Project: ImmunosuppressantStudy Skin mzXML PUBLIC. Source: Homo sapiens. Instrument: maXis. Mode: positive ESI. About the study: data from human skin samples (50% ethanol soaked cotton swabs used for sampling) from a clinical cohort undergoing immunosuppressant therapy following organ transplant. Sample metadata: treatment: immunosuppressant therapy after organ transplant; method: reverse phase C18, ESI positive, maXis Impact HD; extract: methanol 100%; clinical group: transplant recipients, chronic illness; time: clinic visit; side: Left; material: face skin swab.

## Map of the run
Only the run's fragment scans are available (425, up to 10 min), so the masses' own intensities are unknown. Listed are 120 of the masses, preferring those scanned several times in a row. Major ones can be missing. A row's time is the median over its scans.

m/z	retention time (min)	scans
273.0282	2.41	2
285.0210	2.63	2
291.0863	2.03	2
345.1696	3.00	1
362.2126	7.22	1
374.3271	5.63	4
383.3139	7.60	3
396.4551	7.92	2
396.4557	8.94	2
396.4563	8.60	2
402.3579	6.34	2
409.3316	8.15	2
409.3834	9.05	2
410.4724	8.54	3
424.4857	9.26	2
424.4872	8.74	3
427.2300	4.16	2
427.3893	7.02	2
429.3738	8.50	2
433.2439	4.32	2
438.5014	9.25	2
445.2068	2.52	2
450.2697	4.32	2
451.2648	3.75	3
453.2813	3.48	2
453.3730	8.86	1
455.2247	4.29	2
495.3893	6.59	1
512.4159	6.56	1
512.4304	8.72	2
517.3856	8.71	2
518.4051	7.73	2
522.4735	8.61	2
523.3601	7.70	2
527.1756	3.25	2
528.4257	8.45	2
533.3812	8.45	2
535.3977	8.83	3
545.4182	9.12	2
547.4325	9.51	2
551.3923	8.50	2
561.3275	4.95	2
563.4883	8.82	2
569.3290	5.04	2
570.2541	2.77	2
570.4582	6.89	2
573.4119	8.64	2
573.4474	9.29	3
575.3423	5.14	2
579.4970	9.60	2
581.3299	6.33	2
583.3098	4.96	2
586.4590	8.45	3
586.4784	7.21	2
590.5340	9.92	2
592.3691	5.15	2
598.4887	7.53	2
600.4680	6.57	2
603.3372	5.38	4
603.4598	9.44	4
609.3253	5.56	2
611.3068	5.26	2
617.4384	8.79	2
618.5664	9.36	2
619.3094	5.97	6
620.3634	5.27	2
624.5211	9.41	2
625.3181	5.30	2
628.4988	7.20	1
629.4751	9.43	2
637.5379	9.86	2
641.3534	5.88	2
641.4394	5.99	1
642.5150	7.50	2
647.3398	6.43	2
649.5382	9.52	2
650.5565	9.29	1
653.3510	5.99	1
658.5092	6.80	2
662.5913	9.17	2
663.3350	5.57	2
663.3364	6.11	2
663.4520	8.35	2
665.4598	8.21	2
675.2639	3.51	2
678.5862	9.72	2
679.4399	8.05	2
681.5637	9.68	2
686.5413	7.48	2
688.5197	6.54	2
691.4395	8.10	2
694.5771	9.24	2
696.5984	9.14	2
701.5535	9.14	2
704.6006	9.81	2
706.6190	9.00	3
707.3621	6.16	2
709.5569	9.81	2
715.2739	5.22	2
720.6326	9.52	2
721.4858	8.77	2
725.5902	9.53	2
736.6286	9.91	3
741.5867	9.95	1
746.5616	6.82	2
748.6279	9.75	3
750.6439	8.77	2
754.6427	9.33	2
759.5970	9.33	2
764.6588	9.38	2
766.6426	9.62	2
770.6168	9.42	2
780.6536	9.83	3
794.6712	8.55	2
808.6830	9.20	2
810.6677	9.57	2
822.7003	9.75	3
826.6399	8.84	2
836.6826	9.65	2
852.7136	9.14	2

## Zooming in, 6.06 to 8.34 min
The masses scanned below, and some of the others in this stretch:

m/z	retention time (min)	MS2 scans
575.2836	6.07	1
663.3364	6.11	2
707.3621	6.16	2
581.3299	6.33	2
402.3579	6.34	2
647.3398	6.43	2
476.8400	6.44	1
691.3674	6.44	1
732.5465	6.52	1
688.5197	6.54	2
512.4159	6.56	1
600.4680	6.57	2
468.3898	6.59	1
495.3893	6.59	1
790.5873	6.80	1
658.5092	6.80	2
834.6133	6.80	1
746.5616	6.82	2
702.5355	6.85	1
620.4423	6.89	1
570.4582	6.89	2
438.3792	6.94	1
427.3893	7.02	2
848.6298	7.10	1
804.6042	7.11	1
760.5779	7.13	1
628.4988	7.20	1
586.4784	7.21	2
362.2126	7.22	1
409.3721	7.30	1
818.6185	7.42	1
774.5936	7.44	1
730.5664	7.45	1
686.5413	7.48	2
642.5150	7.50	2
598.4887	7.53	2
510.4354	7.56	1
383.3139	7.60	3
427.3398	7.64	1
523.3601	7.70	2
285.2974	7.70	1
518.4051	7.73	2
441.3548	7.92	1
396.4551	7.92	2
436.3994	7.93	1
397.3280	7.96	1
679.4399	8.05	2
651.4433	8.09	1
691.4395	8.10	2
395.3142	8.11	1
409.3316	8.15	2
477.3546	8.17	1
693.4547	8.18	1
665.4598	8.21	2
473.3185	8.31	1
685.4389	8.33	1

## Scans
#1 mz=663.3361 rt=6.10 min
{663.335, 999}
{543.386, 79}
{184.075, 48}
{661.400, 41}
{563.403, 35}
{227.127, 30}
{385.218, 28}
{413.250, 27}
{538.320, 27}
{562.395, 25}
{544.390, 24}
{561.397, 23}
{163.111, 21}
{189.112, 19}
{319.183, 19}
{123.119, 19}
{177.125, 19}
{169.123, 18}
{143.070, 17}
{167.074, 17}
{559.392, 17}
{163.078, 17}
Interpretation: No confident match or formula.

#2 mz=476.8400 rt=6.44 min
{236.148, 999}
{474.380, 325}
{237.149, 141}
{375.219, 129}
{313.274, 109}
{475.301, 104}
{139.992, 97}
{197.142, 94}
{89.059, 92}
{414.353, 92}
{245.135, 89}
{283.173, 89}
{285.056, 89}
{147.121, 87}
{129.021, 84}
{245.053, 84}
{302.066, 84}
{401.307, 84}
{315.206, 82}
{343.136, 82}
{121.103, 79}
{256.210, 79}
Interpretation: Small ions: 89.059 C4H9O2+.

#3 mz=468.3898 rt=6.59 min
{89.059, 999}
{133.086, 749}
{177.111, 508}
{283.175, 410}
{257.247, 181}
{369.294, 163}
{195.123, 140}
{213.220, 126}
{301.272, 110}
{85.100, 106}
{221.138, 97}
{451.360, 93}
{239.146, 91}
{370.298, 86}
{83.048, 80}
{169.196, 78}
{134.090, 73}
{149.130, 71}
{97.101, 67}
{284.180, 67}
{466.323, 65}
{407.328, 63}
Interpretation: Assigned product ions: 283.175 C12H27O7+, 257.247 C16H33O2+. Ion C24H54NO7+, likely [M+NH4]+ of C24H50O7; structure open. Confidence 0.77. Class: Organooxygen compounds.
Ranked candidates for C24H50O7 [M+NH4]+:
- Hexaethylene glycol monododecyl ether, CCCCCCCCCCCCOCCOCCOCCOCCOCCOCCO, p=38%
- CCCCCCCCCCC(C)OCCOCCOCCOCCOCCOCCO (in silico), p=5%
- something else, p=57%

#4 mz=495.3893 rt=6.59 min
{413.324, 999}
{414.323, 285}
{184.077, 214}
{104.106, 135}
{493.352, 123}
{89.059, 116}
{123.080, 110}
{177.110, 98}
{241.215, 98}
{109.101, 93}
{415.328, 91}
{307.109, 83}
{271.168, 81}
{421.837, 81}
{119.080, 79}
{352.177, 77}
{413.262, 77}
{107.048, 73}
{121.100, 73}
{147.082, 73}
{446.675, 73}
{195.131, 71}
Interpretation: Small ions: 109.101 C8H13+, 89.059 C4H9O2+.

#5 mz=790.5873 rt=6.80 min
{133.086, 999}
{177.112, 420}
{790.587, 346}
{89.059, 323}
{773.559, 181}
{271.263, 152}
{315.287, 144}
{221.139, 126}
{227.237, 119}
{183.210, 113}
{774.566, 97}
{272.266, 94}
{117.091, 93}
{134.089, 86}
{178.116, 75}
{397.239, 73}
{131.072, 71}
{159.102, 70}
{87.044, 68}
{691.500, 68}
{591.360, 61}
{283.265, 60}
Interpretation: Neutral losses: NH3 to 773.559. Fragments: 773.559 C39H81O14+, 177.112 C8H17O4+, 133.086 C6H13O3+, 89.059 C4H9O2+. Ion C39H84NO14+, likely [M+NH4]+ of C39H80O14; structure open. Confidence 0.87. Class: Organooxygen compounds.
Ranked candidates for C39H80O14 [M+NH4]+:
- CCCCCCCCCCCCCOCCOCCOCCOCCOCCOCCOCCOCCOCCOCCOCCOCCOCCO, p=37%
- CC(C)CCCCCCCCCCOCCOCCOCCOCCOCCOCCOCCOCCOCCOCCOCCOCCOCCO, p=6%
- something else, p=57%

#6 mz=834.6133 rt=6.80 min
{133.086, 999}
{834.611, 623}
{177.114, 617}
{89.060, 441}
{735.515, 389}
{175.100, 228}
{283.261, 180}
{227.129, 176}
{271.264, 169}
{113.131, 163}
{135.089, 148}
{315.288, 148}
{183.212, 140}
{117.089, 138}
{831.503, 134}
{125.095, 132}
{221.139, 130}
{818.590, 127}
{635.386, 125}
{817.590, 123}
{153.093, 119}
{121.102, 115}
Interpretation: Neutral losses: NH3 to 817.590. Tentative composition C41H88NO15+. A better scan would help confirm this. Confidence 0.84.

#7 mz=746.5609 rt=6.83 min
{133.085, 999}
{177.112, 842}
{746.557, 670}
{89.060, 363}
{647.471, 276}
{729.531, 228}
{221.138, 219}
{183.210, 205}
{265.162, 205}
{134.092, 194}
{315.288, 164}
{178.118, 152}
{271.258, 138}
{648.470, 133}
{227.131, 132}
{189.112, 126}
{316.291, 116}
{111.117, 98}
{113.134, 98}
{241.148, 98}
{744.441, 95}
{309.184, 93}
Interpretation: Small ions: 111.117 C8H15+, 89.060 C4H9O2+.

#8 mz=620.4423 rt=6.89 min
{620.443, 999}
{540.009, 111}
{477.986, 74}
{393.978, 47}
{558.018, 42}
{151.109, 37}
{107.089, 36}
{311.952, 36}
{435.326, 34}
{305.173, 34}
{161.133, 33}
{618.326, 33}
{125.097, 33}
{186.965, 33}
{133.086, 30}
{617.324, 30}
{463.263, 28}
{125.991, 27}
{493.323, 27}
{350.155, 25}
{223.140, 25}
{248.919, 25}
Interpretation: Small ions: 161.133 C12H17+, 133.086 C6H13O3+, 125.097 C8H13O+.

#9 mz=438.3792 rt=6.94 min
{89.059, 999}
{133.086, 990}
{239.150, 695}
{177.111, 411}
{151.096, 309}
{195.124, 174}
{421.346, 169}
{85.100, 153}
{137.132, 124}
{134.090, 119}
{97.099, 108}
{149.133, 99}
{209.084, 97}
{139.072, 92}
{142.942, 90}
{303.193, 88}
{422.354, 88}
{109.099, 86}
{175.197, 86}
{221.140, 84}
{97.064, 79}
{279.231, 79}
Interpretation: Assigned ions: 239.150 C10H23O6+, 195.124 C8H19O5+, 151.096 C6H15O4+. Ion C23H52NO6+, likely [M+NH4]+ of C23H48O6; structure open. Confidence 0.75. Class: Organooxygen compounds.
Ranked candidates for C23H48O6 [M+NH4]+:
- 2-[2-[2-[2-(2-tridecoxyethoxy)ethoxy]ethoxy]ethoxy]ethanol, CCCCCCCCCCCCCOCCOCCOCCOCCOCCO, p=38%
- CCCCCCCCCC(CCC)OCCOCCOCCOCCOCCO, p=3%
- CCCCCCCCC(CCCC)OCCOCCOCCOCCOCCO, p=3%
- something else, p=56%

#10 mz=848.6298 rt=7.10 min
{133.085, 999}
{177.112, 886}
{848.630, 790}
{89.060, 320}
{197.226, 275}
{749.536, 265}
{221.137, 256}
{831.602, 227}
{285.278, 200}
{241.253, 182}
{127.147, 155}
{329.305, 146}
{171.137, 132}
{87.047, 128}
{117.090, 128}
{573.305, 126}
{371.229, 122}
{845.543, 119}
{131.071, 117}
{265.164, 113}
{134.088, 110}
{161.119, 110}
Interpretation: Neutral losses: NH3 to 831.602. Ion C42H90NO15+, likely [M+NH4]+ of C42H86O15; structure open. Confidence 0.75. Class: Organooxygen compounds.
Ranked candidates for C42H86O15 [M+NH4]+:
- CCCCCCCCCCCCCCOCCOCCOCCOCCOCCOCCOCCOCCOCCOCCOCCOCCOCCOCCO, p=38%
- something else, p=62%

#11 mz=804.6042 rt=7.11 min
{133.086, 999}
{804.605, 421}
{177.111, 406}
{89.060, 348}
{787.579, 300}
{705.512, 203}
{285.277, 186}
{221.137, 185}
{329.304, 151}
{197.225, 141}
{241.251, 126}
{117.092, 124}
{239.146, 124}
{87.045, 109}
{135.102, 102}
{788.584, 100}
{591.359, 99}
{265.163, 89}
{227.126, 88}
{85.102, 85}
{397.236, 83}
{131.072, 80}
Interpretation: Neutral losses: NH3 to 787.579. Ion C40H86NO14+, likely [M+NH4]+ of C40H82O14; structure open. Confidence 0.72.
Ranked candidates for C40H82O14 [M+NH4]+:
- CCCCCCCCCCCCCCOCCOCCOCCOCCOCCOCCOCCOCCOCCOCCOCCOCCOCCO, p=40%
- something else, p=60%

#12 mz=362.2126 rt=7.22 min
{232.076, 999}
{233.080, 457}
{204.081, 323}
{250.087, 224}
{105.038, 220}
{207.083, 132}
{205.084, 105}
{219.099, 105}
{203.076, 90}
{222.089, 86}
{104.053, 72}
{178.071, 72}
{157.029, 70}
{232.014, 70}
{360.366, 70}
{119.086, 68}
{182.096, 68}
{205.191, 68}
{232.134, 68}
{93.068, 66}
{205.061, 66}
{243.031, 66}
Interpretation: Tentative composition C24H28NO2+. This ion alone may not settle the call. Confidence 0.89.

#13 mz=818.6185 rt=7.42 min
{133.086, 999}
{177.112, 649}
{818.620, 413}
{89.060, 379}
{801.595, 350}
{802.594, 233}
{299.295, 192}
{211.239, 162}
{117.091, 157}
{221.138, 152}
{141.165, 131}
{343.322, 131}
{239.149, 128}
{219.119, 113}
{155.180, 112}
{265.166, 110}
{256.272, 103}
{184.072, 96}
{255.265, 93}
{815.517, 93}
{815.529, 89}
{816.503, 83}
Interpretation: Neutral losses: NH3 to 801.595. Ion C41H88NO14+, likely [M+NH4]+ of C41H84O14; structure open. Confidence 0.85. Class: Organooxygen compounds.
Ranked candidates for C41H84O14 [M+NH4]+:
- CCCCCCCCCCCCCCCOCCOCCOCCOCCOCCOCCOCCOCCOCCOCCOCCOCCOCCO, p=38%
- something else, p=62%

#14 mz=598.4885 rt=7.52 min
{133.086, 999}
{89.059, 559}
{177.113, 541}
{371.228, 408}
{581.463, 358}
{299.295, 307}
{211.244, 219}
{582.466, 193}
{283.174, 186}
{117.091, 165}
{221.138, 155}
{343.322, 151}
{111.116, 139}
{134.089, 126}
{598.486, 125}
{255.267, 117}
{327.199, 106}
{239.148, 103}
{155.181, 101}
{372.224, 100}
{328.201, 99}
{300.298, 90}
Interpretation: Neutral losses: NH3 to 581.463. [M+NH4]+ of C31H64O9; a weak lead is CCCCCCCCCCCCCCCOCCOCCOCCOCCOCCOCCOCCOCCO or something close to it. Confidence 0.51. Class: Organooxygen compounds.
Ranked candidates for C31H64O9 [M+NH4]+:
- CCCCCCCCCCCCCCCOCCOCCOCCOCCOCCOCCOCCOCCO, p=41%
- something else, p=59%

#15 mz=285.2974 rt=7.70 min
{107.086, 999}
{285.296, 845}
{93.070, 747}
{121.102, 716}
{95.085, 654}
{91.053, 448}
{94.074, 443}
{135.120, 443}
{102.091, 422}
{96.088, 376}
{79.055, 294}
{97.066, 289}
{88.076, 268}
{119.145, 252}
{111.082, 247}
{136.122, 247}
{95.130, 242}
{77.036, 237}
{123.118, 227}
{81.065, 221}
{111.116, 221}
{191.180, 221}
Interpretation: Small ions: 79.055 C6H7+.

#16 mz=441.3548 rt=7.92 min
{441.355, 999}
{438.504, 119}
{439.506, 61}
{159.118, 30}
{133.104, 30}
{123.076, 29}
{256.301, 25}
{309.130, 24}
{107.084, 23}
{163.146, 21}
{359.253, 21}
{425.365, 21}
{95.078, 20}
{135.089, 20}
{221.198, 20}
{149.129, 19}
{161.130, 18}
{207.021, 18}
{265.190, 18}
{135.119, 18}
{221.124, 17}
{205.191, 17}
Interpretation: Tentative composition C24H50NaO5+. This ion alone may not settle the call.

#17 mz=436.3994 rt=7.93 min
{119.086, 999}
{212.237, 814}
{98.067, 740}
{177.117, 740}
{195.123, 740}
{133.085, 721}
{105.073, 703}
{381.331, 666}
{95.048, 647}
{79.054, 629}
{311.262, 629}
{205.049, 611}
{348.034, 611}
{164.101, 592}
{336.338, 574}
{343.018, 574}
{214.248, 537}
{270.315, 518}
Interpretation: Assigned product ions: 270.315 C18H40N+, 212.237 C14H30N+, 195.123 C8H19O5+, 119.086 C9H11+, 79.054 C6H7+. Tentative composition C24H54NO5+.

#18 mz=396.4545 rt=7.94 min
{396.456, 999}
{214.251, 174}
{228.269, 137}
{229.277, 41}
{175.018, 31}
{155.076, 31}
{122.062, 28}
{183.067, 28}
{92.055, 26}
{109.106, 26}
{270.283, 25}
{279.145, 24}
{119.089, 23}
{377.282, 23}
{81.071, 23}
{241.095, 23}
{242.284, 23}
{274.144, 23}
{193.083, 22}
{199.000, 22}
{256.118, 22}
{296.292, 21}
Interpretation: Tentative composition C27H58N+. A better scan would help confirm this.

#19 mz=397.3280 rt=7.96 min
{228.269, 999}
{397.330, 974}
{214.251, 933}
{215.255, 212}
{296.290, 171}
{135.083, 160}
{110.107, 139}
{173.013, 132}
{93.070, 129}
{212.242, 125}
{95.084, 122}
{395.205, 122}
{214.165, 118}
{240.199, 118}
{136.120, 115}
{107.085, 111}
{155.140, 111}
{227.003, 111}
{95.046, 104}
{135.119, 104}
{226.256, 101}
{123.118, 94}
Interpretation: Small ions: 123.118 C9H15+, 107.085 C8H11+, 93.070 C7H9+.

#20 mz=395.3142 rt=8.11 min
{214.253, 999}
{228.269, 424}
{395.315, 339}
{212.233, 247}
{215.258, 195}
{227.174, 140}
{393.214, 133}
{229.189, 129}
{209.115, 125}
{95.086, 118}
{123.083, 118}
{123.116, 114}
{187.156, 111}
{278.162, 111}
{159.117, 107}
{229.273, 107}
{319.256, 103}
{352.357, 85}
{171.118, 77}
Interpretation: Small ions: 171.118 C13H15+, 159.117 C12H15+, 123.116 C9H15+, 95.086 C7H11+.

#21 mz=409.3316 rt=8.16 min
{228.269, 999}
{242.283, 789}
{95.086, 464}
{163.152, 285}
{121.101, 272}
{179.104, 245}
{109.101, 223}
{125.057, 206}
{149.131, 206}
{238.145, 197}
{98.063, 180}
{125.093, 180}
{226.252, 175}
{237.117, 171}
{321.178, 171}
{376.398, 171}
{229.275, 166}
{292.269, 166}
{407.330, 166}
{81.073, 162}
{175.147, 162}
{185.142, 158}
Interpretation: Assigned ions: 149.131 C11H17+, 121.101 C9H13+, 109.101 C8H13+, 95.086 C7H11+. Tentative composition C25H45O4+. Some main peaks are unassigned, so the spectrum may be mixed.

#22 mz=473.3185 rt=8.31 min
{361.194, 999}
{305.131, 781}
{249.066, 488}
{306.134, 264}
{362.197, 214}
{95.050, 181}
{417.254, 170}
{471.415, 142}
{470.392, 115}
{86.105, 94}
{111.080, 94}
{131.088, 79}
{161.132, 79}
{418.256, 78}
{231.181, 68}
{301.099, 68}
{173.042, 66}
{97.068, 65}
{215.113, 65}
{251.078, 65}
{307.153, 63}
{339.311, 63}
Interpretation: Neutral losses: C4H8 to 417.254. Ion C29H46O3P+, likely [M+H]+ of C29H45O3P; structure open. Confidence 0.89. Class: Benzene and substituted derivatives.
Ranked candidates for C29H45O3P [M+H]+:
- CC(C)(C)c1ccc(OP(C)(=O)Oc2ccc(C(C)(C)C)cc2C(C)(C)C)c(C(C)(C)C)c1, p=25%
- bis(2,4-ditert-butylphenyl) methyl phosphite, COP(Oc1ccc(C(C)(C)C)cc1C(C)(C)C)Oc1ccc(C(C)(C)C)cc1C(C)(C)C, p=14%
- Cc1cc(C(C)(C)C)c(OP(O)Oc2ccc(C(C)(C)C)cc2C(C)(C)C)c(C(C)(C)C)c1, p=11%
- something else, p=50%

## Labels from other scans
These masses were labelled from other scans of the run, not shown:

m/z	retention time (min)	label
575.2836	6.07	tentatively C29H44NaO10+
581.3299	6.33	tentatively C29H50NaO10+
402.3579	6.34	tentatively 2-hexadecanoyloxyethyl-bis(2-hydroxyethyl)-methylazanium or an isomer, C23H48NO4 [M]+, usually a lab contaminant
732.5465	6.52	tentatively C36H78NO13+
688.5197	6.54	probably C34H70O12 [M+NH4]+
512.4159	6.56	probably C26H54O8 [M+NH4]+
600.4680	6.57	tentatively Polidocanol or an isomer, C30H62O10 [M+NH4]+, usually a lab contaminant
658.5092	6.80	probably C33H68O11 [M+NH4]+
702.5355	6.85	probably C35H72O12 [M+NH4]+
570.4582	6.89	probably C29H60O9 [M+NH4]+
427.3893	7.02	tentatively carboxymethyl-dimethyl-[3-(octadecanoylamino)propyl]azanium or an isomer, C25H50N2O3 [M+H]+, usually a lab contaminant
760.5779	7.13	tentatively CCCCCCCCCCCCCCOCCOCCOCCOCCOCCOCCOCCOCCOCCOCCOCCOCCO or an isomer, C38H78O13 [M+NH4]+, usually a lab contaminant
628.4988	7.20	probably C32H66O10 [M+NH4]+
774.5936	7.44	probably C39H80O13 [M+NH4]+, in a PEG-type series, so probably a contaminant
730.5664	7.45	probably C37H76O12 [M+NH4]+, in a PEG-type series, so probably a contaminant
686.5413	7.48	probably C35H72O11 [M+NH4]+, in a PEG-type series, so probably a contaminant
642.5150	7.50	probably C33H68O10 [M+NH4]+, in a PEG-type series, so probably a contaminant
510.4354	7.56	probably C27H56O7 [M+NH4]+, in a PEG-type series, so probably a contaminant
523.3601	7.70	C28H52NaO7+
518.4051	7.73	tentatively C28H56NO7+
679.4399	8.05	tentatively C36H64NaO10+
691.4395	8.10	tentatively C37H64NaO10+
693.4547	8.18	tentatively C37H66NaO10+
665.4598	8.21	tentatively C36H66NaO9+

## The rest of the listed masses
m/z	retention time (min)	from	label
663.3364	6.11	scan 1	unassigned
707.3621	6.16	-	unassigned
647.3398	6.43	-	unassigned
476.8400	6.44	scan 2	unassigned
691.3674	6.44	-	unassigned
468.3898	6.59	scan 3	probably C24H50O7 [M+NH4]+
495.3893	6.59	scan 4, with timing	probably [M+H]+ of the molecule that gives 512.4159 (C26H54O8)
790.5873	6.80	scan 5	probably C39H80O14 [M+NH4]+
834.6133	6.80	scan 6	tentatively C41H88NO15+
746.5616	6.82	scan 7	unassigned
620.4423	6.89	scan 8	unassigned
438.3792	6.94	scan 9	probably C23H48O6 [M+NH4]+
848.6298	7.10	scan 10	probably C42H86O15 [M+NH4]+
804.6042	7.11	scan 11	probably C40H82O14 [M+NH4]+
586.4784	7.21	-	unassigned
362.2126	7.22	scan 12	tentatively C24H28NO2+
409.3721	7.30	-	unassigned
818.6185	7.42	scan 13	probably C41H84O14 [M+NH4]+, in a PEG-type series, so probably a contaminant
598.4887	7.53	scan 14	tentatively CCCCCCCCCCCCCCCOCCOCCOCCOCCOCCOCCOCCOCCO or an isomer, C31H64O9 [M+NH4]+, usually a lab contaminant
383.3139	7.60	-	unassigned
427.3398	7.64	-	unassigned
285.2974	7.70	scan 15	unassigned
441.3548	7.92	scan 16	tentatively C24H50NaO5+
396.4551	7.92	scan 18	tentatively C27H58N+
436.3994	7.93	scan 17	tentatively C24H54NO5+
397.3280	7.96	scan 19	unassigned
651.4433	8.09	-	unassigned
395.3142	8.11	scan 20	unassigned
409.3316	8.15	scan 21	tentatively C25H45O4+ (the spectrum may be mixed)
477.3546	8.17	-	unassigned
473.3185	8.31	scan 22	probably C29H45O3P [M+H]+
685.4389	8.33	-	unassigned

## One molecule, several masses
- At 6.56 min, 2 masses probably come from one molecule, C26H54O8: 512.4159 [M+NH4]+ and 495.3893 [M+H]+.